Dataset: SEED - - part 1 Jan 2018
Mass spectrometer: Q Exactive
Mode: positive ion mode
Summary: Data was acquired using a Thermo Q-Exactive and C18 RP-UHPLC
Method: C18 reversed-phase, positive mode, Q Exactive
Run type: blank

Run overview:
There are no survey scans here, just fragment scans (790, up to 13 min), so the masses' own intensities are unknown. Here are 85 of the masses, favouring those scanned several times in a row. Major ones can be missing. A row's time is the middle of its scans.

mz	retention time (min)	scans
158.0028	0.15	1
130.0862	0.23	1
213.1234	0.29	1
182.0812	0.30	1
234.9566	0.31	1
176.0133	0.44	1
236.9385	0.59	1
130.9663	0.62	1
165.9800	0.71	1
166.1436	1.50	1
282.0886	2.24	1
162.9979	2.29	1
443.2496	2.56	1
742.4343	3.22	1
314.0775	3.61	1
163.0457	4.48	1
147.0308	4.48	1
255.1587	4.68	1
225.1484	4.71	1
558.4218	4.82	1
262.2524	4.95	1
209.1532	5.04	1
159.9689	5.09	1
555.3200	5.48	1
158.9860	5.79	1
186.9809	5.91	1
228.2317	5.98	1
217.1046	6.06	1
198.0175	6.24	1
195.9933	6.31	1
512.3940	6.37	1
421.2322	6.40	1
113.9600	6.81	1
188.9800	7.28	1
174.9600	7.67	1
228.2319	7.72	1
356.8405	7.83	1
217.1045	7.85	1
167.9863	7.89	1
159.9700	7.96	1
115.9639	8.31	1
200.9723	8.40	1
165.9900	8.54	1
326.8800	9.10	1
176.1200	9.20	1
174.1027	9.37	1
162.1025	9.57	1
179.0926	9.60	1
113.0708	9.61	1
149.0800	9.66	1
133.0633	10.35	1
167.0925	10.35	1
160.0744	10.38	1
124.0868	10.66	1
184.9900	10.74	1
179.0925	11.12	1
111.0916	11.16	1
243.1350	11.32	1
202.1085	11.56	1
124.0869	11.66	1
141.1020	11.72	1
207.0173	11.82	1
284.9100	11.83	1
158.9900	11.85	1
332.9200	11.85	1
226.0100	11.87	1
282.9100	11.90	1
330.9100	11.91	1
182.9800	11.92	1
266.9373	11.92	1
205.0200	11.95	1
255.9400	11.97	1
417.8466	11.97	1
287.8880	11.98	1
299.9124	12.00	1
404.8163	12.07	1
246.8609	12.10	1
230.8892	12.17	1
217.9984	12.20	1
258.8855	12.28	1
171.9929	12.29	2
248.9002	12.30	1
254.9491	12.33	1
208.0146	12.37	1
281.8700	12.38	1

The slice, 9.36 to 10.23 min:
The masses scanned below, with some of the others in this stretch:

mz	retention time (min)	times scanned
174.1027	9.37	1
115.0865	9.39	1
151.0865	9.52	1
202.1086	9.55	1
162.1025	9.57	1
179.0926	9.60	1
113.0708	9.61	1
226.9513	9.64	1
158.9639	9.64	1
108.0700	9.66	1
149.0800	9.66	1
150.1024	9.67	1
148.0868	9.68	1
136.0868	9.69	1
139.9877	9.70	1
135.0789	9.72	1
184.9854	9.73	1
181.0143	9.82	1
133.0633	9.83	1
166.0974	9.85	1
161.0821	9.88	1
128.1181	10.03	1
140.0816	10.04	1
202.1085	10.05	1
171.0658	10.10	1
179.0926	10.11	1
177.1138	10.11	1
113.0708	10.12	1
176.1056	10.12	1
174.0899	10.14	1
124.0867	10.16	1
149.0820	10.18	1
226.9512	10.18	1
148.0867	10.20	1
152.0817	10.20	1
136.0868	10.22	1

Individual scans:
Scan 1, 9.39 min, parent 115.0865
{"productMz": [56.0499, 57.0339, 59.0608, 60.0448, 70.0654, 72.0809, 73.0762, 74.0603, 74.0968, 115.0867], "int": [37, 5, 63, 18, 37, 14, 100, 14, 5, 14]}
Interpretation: C5H11N2O+; most likely C5H10N2O as [M+H]+. No structure assigned.
Ranked candidates for C5H10N2O [M+H]+: 0.08 N-(1-aminopropylidene)acetamide, CCC(N)=NC(C)=O; 0.05 N-ethanimidoyl-N-methylacetamide, CC(=N)N(C)C(C)=O; 0.87 other
Peaks: 115.0867 = C5H11N2O+ (precursor); 74.0603 = C3H8NO+ (C2H3N lost); 73.0762 = C3H9N2+ (C2H2O lost); 72.0809 = C4H10N+ (HNCO lost); 70.0654 = C4H8N+ (CH3NO lost); 60.0448 = C2H6NO+ (C3H5N lost); 59.0608 = C2H7N2+ (C3H4O lost); 57.0339 = C3H5O+ (C2H6N2 lost); 56.0499 = C3H6N+ (C2H5NO lost)

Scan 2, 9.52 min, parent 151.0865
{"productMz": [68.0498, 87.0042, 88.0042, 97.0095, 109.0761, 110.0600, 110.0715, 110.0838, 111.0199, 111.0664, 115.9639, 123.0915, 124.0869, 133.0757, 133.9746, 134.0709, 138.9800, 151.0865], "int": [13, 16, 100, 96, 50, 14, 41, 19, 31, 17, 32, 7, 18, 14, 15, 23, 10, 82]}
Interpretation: C8H11N2O+; most likely C8H10N2O as [M+H]+. No structure assigned.

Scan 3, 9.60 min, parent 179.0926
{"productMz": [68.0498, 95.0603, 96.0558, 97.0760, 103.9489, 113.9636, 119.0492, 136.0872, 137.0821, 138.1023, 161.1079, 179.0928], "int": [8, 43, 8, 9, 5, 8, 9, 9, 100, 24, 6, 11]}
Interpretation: C8H11N4O+; most likely C8H10N4O as [M+H]+. No structure assigned.
Peaks: 179.0928 = C8H11N4O+ (precursor); 137.0821 = C6H9N4+ (C2H2O lost); 136.0872 = C7H10N3+ (HNCO lost); 97.0760 = C5H9N2+ (C3H2N2O lost); 96.0558 = C4H6N3+ (C4H5NO lost); 95.0603 = C5H7N2+ (C3H4N2O lost); 68.0498 = C4H6N+

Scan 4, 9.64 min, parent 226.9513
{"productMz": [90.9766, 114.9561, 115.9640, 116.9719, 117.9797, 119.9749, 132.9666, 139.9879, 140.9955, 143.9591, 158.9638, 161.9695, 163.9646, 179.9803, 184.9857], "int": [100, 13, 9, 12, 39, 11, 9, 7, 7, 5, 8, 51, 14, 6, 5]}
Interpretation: Reads as salt cluster ion.

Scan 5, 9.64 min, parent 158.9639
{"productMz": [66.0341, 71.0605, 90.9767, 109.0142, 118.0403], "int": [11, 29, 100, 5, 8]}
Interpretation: Reads as salt cluster ion. A better scan would help confirm this.

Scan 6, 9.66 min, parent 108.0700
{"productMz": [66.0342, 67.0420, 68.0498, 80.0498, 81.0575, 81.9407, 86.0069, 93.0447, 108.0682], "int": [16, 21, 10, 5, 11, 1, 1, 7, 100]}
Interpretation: No confident match or formula.

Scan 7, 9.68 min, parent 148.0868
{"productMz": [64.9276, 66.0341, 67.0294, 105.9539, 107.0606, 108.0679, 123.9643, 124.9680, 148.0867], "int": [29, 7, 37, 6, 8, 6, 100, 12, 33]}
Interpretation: Ion formula probably C8H10N3+. Some main peaks are unassigned, so the spectrum may be mixed.

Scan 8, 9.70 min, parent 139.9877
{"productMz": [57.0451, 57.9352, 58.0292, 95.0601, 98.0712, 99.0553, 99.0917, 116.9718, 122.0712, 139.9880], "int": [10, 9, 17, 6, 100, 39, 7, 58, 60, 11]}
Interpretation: Reads as inorganic or metal-containing ion. A better scan would help confirm this.

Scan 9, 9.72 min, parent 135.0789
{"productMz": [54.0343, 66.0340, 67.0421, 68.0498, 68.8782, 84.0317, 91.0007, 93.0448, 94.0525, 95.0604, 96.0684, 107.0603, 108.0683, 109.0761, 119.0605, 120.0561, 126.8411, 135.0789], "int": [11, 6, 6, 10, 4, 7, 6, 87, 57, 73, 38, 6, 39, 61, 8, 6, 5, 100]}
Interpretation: Precursor loses HCN to 108.0683.

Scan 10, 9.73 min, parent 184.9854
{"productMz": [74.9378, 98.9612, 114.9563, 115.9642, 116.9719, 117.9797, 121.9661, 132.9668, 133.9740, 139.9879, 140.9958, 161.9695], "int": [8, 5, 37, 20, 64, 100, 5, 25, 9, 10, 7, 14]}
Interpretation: Reads as inorganic or metal-containing ion.

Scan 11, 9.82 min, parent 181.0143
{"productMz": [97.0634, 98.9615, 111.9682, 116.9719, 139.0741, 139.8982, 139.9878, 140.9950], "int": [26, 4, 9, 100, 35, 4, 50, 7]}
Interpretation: Reads as nickel adduct ion (NiC6H9N3+).

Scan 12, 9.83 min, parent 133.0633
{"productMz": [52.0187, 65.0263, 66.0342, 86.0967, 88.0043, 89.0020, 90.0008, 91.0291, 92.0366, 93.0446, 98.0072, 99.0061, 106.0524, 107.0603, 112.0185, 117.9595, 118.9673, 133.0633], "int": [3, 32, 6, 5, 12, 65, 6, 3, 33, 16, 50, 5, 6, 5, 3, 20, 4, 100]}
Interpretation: Unknown.

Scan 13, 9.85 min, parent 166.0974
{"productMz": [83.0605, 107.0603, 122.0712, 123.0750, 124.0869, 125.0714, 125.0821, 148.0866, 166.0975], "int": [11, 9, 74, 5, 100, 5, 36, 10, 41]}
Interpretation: C8H12N3O+; most likely C8H11N3O as [M+H]+. No structure assigned.
Ranked candidates for C8H11N3O [M+H]+: 0.05 N-[(2-methylpyrimidin-4-yl)methyl]acetamide, CC(=O)NCc1ccnc(C)n1; 0.05 CC(=O)Cc1cnc(C)nc1N (in silico); 0.03 Cc1ncc(CCC=O)c(N)n1 (in silico); 0.87 other
Peaks: 166.0975 = C8H12N3O+ (precursor); 148.0866 = C8H10N3+ (H2O lost); 125.0714 = C6H9N2O+ (C2H3N lost); 124.0869 = C6H10N3+ (C2H2O lost); 122.0712 = C6H8N3+ (C2H4O lost); 107.0603 = C6H7N2+ (C2H5NO lost); 83.0605 = C4H7N2+ (C4H5NO lost)

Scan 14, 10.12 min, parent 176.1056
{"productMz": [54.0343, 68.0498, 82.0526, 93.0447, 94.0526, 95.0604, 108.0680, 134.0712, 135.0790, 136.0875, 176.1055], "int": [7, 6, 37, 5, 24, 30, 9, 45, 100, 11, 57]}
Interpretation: Unknown.

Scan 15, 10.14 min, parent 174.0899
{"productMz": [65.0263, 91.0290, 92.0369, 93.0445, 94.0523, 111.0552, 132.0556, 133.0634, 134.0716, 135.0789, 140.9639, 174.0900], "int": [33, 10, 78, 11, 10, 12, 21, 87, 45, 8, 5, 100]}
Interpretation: Unknown.

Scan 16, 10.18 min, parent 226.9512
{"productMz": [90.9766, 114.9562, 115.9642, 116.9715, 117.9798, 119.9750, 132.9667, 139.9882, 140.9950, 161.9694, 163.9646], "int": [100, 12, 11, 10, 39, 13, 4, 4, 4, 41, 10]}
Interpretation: Reads as salt cluster ion.

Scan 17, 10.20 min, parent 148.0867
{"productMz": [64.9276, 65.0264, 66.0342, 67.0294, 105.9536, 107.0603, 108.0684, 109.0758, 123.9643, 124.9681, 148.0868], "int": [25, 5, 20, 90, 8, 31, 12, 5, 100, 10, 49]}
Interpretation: Ion formula probably C8H10N3+.
Peaks: 148.0868 = C8H10N3+ (precursor); 109.0758 = C6H9N2+ (C2HN lost); 108.0684 = C6H8N2+•; 107.0603 = C6H7N2+ (C2H3N lost); 67.0294 = C3H3N2+ (C5H7N lost); 66.0342 = C4H4N+ (C4H6N2 lost)

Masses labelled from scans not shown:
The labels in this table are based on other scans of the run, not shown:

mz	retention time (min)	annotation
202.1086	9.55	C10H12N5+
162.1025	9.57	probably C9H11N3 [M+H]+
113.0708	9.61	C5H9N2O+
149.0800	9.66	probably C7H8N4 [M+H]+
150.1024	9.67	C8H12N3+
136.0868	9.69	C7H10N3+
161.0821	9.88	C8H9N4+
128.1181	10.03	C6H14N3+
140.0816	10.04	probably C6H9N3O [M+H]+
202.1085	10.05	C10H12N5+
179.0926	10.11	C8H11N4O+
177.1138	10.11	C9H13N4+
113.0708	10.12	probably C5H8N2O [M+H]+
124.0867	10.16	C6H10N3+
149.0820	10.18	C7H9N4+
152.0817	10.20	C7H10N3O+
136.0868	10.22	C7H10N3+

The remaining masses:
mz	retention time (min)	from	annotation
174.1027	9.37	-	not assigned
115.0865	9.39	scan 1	probably C5H10N2O [M+H]+
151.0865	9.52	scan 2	probably C8H10N2O [M+H]+
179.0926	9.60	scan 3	probably C8H10N4O [M+H]+
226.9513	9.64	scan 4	probably a salt cluster ion
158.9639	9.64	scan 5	probably a salt cluster ion
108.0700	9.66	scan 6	not assigned
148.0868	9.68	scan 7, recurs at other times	tentatively C8H10N3+ (the spectrum may be mixed) (perhaps background, or a peak's tail)
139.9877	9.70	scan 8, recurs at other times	probably an inorganic or metal-containing ion (perhaps background, or a peak's tail)
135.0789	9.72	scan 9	not assigned
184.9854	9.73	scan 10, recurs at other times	probably an inorganic or metal-containing ion (perhaps background, or a peak's tail)
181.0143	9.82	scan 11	probably a nickel adduct ion
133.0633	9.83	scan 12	not assigned
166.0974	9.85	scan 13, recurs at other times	probably C8H11N3O [M+H]+ (perhaps background, or a peak's tail)
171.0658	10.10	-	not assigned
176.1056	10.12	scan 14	not assigned
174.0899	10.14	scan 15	not assigned
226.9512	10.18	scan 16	probably a salt cluster ion
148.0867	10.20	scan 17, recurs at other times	tentatively C8H10N3+ (perhaps background, or a peak's tail)